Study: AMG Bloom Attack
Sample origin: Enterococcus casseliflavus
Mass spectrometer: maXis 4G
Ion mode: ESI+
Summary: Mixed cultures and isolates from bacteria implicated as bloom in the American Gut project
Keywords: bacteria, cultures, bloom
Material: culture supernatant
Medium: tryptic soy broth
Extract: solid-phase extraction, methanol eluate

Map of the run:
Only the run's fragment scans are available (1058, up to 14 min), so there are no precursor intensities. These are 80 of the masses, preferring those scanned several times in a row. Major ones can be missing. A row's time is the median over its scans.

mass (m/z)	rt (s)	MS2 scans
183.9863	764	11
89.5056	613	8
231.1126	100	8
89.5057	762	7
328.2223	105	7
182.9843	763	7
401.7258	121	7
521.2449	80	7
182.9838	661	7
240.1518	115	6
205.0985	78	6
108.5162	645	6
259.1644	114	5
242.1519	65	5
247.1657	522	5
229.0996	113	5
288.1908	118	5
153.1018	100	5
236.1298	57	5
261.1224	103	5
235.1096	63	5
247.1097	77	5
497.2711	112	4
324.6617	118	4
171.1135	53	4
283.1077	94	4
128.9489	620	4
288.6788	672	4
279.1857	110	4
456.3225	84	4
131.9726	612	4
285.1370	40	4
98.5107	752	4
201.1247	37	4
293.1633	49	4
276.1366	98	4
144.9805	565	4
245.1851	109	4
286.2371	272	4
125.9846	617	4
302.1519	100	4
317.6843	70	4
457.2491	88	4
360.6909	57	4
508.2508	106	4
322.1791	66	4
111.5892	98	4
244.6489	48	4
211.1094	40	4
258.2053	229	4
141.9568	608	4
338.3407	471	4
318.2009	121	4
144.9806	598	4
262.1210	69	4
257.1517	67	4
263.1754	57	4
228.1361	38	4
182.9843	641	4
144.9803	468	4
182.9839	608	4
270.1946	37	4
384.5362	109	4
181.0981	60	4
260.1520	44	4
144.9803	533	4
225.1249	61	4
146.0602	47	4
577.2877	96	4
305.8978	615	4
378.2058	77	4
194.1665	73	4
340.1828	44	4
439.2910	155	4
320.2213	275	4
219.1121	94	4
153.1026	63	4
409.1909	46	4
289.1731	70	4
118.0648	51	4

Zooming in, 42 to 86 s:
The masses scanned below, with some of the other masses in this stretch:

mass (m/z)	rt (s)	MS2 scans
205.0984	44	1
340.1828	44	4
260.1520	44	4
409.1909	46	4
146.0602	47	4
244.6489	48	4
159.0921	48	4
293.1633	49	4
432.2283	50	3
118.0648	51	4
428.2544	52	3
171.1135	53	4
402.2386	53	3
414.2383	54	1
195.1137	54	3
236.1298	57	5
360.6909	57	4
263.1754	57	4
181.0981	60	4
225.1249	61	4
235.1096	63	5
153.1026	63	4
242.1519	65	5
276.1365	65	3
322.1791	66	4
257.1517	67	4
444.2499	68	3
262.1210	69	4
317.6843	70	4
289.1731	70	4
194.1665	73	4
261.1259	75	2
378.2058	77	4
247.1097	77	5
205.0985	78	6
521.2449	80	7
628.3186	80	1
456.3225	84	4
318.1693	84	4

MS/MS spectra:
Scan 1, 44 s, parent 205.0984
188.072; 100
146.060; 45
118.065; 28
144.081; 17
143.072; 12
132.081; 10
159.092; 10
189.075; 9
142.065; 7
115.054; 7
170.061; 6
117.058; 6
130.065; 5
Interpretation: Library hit: Tryptophan; C11H12N2O2; [M+H]+; c1ccc2c(CC(N)C(=O)O)c[nH]c2c1. No standard was run, so an isomer is possible. Compound class: Indoles and derivatives.
Peak formulas, by exact mass: 188.072 C11H10NO2+; 170.061 C11H8NO+; 159.092 C10H11N2+ tryptophan immonium; 146.060 C9H8NO+; 144.081 C10H10N+; 142.065 C10H8N+; 132.081 C9H10N+ (piece *Cc1c[nH]c2ccccc12); 130.065 C9H8N+ indolylmethyl (quinolinium); 118.065 C8H8N+ (piece *c1c[nH]c2ccccc12); 115.054 C9H7+

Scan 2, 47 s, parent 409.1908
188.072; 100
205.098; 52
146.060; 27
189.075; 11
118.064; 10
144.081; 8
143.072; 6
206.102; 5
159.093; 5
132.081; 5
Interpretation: Elutes with scan 1, and the two masses fit one molecule, C11H12N2O2, as [M+H]+ there and [2M+H]+ here. The ion is then C22H25N4O4+.
Peak formulas, by exact mass: 205.098 C11H13N2O2+; 188.072 C11H10NO2+; 159.093 C10H11N2+; 146.060 C9H8NO+; 144.081 C10H10N+; 132.081 C9H10N+; 118.064 C8H8N+

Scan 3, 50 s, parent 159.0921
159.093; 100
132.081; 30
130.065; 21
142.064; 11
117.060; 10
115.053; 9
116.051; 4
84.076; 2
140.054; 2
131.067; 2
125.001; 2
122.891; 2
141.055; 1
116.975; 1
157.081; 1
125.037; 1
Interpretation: Likely formula C10H10N2 ([M+H]+, ion C10H11N2+). (p = 0.91). Likely class: Indoles and derivatives.
Ranked candidates for C10H10N2 [M+H]+: 0.39 1,2,3,4-tetrahydropyrrolo[2,3-b]indole, c1ccc2c3c([nH]c2c1)NCC3; 0.10 3-(aziridin-2-yl)-1H-indole, c1ccc2c(C3CN3)c[nH]c2c1; 0.06 2-(1H-indol-3-yl)ethanimine, N=CCc1c[nH]c2ccccc12; 0.45 not listed
Peak formulas, by exact mass: 159.093 C10H11N2+ precursor; 142.064 C10H8N+; 132.081 C9H10N+; 130.065 C9H8N+; 116.051 C8H6N+; 115.053 C9H7+

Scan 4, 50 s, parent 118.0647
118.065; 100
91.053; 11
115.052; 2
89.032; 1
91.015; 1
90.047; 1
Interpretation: Ion formula C8H8N+; adduct and structure open. (p = 0.99).
Peak formulas, by exact mass: 118.065 C8H8N+ precursor; 91.053 C7H7+

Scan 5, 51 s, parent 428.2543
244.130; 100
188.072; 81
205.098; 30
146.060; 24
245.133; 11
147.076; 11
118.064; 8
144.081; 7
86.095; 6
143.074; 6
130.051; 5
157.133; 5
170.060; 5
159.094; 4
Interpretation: Likely formula C19H33N5O6 ([M+H]+, ion C19H34N5O6+). (p = 0.97). Likely class: Polypeptides.
Ranked candidates for C19H33N5O6 [M+H]+: 0.13 CC(C)CC(NC(=O)C(C)N)C(=O)N1CCCC1C(=O)NC(CCC(N)=O)C(=O)O (in silico); 0.08 CCC(C)C(NC(=O)C(C)N)C(=O)N1CCCC1C(=O)NC(CCC(N)=O)C(=O)O (in silico); 0.79 not listed
Peak formulas, by exact mass: 244.130 C10H18N3O4+; 205.098 C11H13N2O2+; 188.072 C11H10NO2+; 170.060 C11H8NO+; 157.133 C8H17N2O+; 147.076 C5H11N2O3+; 146.060 C9H8NO+; 144.081 C10H10N+; 130.051 C5H8NO3+; 118.064 C8H8N+; 86.095 C5H12N+

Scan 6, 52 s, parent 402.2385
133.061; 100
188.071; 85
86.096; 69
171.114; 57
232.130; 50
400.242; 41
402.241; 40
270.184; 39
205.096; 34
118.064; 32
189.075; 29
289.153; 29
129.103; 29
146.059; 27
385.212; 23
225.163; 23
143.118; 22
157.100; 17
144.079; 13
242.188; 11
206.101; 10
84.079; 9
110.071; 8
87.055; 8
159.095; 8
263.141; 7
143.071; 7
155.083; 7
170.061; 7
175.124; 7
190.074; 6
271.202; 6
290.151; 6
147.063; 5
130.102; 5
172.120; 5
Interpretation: Likely formula C17H31N5O6 ([M+H]+, ion C17H32N5O6+). (p = 0.95). Likely class: Polypeptides.
Peak formulas, by exact mass: 385.212 C17H29N4O6+; 290.151 C15H20N3O3+; 271.202 C14H27N2O3+; 263.141 C14H19N2O3+; 232.130 C9H18N3O4+; 205.096 C11H13N2O2+; 188.071 C11H10NO2+; 175.124 C11H15N2+; 171.114 C8H15N2O2+; 170.061 C11H8NO+; 157.100 C12H13+; 146.059 C9H8NO+; 144.079 C10H10N+; 143.118 C7H15N2O+; 143.071 C7H11O3+; 133.061 C4H9N2O3+; 129.103 C6H13N2O+; 118.064 C8H8N+; 110.071 C5H8N3+; 87.055 C3H7N2O+; 86.096 C5H12N+

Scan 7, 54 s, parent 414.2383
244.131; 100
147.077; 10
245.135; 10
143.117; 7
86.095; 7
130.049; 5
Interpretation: Likely formula C18H31N5O6 ([M+H]+, ion C18H32N5O6+). (p = 0.99). Likely class: Polypeptides.
Ranked candidates for C18H31N5O6 [M+H]+: 0.11 CCC(C)C(NC(=O)CN)C(=O)N1CCCC1C(=O)NC(CCC(N)=O)C(=O)O (in silico); 0.05 CC(C)CC(NC(=O)CN)C(=O)N1CCCC1C(=O)NC(CCC(N)=O)C(=O)O (in silico); 0.84 not listed
Peak formulas, by exact mass: 147.077 C5H11N2O3+; 143.117 C7H15N2O+; 130.049 C5H8NO3+

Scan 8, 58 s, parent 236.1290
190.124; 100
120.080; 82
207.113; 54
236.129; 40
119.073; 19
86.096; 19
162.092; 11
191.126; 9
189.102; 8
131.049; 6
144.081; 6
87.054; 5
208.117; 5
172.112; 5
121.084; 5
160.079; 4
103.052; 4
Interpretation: Likely formula C13H17NO3 ([M+H]+, ion C13H18NO3+). (p = 0.96). Likely class: Carboxylic acids and derivatives.
Peak formulas, by exact mass: 236.129 C13H18NO3+ precursor; 190.124 C12H16NO+; 172.112 C12H14N+; 162.092 C10H12NO+; 144.081 C10H10N+; 131.049 C9H7O+; 120.080 C8H10N+; 86.096 C5H12N+

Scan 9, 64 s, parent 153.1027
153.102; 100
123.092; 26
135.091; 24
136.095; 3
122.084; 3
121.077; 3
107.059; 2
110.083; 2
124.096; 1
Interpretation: Ion formula C8H13N2O+; adduct and structure open. (p = 1.00).
Peak formulas, by exact mass: 153.102 C8H13N2O+ precursor; 135.091 C8H11N2+; 123.092 C7H11N2+; 121.077 C7H9N2+; 107.059 C6H7N2+

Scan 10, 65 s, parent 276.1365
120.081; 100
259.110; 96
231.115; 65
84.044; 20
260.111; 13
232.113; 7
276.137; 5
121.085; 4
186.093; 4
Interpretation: Ion formula C14H18N3O3+; adduct and structure open. (p = 1.00). Likely class: Carboxylic acids and derivatives.
Peak formulas, by exact mass: 276.137 C14H18N3O3+ precursor; 259.110 C14H15N2O3+; 231.115 C13H15N2O2+; 186.093 C12H12NO+; 120.081 C8H10N+; 84.044 C4H6NO+

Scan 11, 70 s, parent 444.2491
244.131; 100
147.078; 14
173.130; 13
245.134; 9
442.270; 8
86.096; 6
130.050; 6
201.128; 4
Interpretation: Likely formula C19H33N5O7 ([M+H]+, ion C19H34N5O7+). (p = 0.96).
Ranked candidates for C19H33N5O7 [M+H]+: 0.13 CCC(C)C(NC(=O)C(N)CO)C(=O)N1CCCC1C(=O)NC(CCC(N)=O)C(=O)O (in silico); 0.06 CC(C)CC(NC(=O)C(N)CO)C(=O)N1CCCC1C(=O)NC(CCC(N)=O)C(=O)O (in silico); 0.81 not listed
Peak formulas, by exact mass: 201.128 C14H17O+; 173.130 C8H17N2O2+; 147.078 C5H11N2O3+; 130.050 C5H8NO3+; 86.096 C5H12N+

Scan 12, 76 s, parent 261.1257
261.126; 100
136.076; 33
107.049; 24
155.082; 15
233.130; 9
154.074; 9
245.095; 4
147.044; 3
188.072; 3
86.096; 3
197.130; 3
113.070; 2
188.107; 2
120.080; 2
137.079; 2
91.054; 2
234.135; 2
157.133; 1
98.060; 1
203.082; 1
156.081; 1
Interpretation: Tentative: cyclo(tyrosyl-prolyl) (C14H16N2O3, [M+H]+), O=C1C(Cc2ccc(O)cc2)N=C(O)C2CCCN12, or a close isomer. (Carboxylic acids and derivatives).
Peak formulas, by exact mass: 261.126 C14H17N2O3+ precursor; 233.130 C13H17N2O2+; 188.107 C12H14NO+; 155.082 C7H11N2O2+; 147.044 C9H7O2+; 136.076 C8H10NO+; 113.070 C5H9N2O+; 107.049 C7H7O+; 98.060 C5H8NO+; 91.054 C7H7+

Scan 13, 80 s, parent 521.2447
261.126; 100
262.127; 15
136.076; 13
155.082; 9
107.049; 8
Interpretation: Appears at about the same time as scan 12, and the two masses fit one molecule, C14H16N2O3, as [M+H]+ there and [2M+H]+ here. The ion is then C28H33N4O6+.
Peak formulas, by exact mass: 155.082 C7H11N2O2+; 136.076 C8H10NO+; 107.049 C7H7O+

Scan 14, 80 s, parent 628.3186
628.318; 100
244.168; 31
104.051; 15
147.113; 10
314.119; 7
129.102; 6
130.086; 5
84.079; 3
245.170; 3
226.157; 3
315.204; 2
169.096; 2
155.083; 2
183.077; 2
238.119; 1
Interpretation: Likely formula C27H45N7O8S ([M+H]+, ion C27H46N7O8S+). (p = 0.96). Likely class: Polypeptides.
Ranked candidates for C27H45N7O8S [M+H]+: 0.20 CSCCC(NC(=O)C(C)NC(=O)C1CCC(=O)N1)C(=O)NC(C)C(=O)N1CCCC1C(=O)NC(CCCCN)C(=O)O (in silico); 0.80 not listed
Peak formulas, by exact mass: 628.318 C27H46N7O8S+ precursor; 238.119 C11H16N3O3+; 183.077 C8H11N2O3+; 155.083 C7H11N2O2+; 147.113 C6H15N2O2+; 130.086 C6H12NO2+; 129.102 C6H13N2O+; 104.051 C4H10NS+

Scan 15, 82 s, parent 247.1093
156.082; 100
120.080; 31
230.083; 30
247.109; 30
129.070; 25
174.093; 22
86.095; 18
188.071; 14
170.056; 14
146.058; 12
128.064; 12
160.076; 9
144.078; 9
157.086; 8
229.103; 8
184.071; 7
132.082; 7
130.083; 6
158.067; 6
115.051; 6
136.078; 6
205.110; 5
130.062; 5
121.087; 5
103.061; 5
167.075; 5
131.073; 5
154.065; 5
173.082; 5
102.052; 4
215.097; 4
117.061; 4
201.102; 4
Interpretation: Likely formula C13H14N2O3 ([M+H]+, ion C13H15N2O3+). (p = 0.95).
Ranked candidates for C13H14N2O3 [M+H]+: 0.50 O=C(O)C1Cc2c([nH]c3ccccc23)C(CO)N1; 0.04 O=C(O)C1Cc2c([nH]c3ccccc23)CN1CO; 0.03 N-Acetyltryptophan, CC(=O)NC(Cc1c[nH]c2ccccc12)C(=O)O; 0.43 not listed
Peak formulas, by exact mass: 247.109 C13H15N2O3+ precursor; 230.083 C13H12NO3+; 201.102 C12H13N2O+; 188.071 C11H10NO2+; 174.093 C11H12NO+; 160.076 C10H10NO+; 156.082 C11H10N+; 154.065 C11H8N+; 146.058 C9H8NO+; 132.082 C9H10N+; 129.070 C10H9+; 120.080 C8H10N+; 115.051 C4H7N2O2+

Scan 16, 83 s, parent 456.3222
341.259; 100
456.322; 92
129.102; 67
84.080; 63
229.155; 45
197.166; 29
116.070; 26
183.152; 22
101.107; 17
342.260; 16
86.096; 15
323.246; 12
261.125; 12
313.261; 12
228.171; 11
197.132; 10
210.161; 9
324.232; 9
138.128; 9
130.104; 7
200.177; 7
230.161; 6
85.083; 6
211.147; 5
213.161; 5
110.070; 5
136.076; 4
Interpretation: Likely formula C22H41N5O5 ([M+H]+, ion C22H42N5O5+). (p = 0.99).
Ranked candidates for C22H41N5O5 [M+H]+: 0.09 CC(C)CC(NC(=O)C(NC(=O)C(N)CCCCN)C(C)C)C(=O)N1CCCC1C(=O)O (in silico); 0.03 CCC(C)C(NC(=O)C(NC(=O)C(N)CCCCN)C(C)C)C(=O)N1CCCC1C(=O)O (in silico); 0.88 not listed
Peak formulas, by exact mass: 456.322 C22H42N5O5+ precursor; 323.246 C17H31N4O2+; 229.155 C11H21N2O3+; 228.171 C11H22N3O2+; 213.161 C11H21N2O2+; 211.147 C16H19+; 210.161 C11H20N3O+; 197.166 C11H21N2O+; 197.132 C15H17+; 138.128 C9H16N+; 136.076 C8H10NO+; 129.102 C6H13N2O+; 116.070 C5H10NO2+; 110.070 C5H8N3+; 101.107 C5H13N2+; 86.096 C5H12N+; 84.080 C5H10N+

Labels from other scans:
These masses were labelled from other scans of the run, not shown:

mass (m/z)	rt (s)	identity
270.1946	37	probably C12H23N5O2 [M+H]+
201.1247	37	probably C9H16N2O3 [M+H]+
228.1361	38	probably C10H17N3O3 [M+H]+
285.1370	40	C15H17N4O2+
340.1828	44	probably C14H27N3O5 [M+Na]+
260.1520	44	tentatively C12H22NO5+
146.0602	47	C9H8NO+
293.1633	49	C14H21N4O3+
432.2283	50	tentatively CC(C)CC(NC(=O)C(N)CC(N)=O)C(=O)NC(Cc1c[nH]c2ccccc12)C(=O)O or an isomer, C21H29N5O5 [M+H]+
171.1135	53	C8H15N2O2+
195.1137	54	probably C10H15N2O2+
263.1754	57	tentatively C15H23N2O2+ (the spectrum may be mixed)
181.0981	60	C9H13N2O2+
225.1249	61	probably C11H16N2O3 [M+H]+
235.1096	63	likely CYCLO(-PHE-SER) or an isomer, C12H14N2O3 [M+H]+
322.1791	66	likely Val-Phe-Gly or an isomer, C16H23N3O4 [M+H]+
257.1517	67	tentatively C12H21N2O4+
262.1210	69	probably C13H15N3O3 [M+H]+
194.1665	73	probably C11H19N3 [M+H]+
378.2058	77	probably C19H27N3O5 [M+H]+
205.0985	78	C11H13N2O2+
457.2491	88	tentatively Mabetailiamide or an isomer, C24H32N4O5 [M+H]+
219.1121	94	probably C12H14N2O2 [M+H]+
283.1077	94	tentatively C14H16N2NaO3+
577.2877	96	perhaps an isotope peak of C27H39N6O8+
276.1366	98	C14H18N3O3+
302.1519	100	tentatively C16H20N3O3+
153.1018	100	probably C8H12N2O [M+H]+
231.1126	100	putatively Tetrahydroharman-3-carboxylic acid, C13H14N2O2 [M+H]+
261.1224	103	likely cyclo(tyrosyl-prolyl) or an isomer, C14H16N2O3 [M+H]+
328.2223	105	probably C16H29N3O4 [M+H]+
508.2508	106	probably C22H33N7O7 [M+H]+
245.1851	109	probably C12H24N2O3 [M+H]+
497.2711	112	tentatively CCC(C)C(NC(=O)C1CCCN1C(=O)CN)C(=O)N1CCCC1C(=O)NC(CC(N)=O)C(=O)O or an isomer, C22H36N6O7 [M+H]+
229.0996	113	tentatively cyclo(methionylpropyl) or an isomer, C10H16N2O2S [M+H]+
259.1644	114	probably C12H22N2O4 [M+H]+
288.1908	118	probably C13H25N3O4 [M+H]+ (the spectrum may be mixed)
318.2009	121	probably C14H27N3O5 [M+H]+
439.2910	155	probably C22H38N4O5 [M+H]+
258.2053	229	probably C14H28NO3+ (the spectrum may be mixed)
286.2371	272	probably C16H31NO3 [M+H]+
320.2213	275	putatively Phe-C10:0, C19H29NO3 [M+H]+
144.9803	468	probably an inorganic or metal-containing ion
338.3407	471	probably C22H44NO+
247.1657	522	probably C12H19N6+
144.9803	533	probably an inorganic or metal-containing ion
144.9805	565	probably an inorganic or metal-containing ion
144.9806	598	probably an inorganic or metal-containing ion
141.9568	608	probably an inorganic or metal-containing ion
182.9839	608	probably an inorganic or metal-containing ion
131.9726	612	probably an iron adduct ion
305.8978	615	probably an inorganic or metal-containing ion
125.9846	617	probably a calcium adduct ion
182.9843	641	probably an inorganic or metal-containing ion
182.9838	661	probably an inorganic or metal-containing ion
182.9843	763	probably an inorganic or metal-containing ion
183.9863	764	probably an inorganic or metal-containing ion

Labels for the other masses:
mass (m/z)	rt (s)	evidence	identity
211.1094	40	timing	probably [M+H-NH3]+ of the molecule that gives 228.1361 (C10H17N3O3)
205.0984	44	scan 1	putatively Tryptophan, C11H12N2O2 [M+H]+
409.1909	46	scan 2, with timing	probably [2M+H]+ of the molecule that gives 205.0984 (putatively Tryptophan)
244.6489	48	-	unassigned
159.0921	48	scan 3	probably C10H10N2 [M+H]+
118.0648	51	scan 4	C8H8N+
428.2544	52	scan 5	probably C19H33N5O6 [M+H]+
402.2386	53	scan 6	probably C17H31N5O6 [M+H]+
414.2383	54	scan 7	probably C18H31N5O6 [M+H]+
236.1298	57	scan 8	probably C13H17NO3 [M+H]+
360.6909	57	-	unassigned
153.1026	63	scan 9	C8H13N2O+
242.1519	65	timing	probably [M+NH4]+ of the molecule that gives 225.1249 (C11H16N2O3)
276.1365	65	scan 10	C14H18N3O3+
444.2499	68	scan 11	probably C19H33N5O7 [M+H]+
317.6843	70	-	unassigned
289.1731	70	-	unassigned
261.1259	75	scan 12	tentatively cyclo(tyrosyl-prolyl) or an isomer, C14H16N2O3 [M+H]+
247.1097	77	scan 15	probably C13H14N2O3 [M+H]+
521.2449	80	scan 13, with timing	probably [2M+H]+ of the molecule that gives 261.1259 (tentatively cyclo(tyrosyl-prolyl) or an isomer)
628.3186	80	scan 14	probably C27H45N7O8S [M+H]+
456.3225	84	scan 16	probably C22H41N5O5 [M+H]+
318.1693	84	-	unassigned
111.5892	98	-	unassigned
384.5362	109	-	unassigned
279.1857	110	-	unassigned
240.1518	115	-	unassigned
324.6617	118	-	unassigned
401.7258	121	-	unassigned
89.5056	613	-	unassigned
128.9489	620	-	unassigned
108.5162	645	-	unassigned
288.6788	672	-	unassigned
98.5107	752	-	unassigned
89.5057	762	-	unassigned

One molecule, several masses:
- At 38 s, 2 masses probably come from one molecule, C10H17N3O3: 228.1361 [M+H]+ and 211.1094 [M+H-NH3]+.
- At 44 s, 2 masses probably come from one molecule, putatively Tryptophan (C11H12N2O2): 205.0984 [M+H]+ and 409.1909 [2M+H]+.
- At 61 s, 2 masses probably come from one molecule, C11H16N2O3: 225.1249 [M+H]+ and 242.1519 [M+NH4]+.
- At 75 s, 2 masses probably come from one molecule, tentatively cyclo(tyrosyl-prolyl) or an isomer (C14H16N2O3): 261.1259 [M+H]+ and 521.2449 [2M+H]+.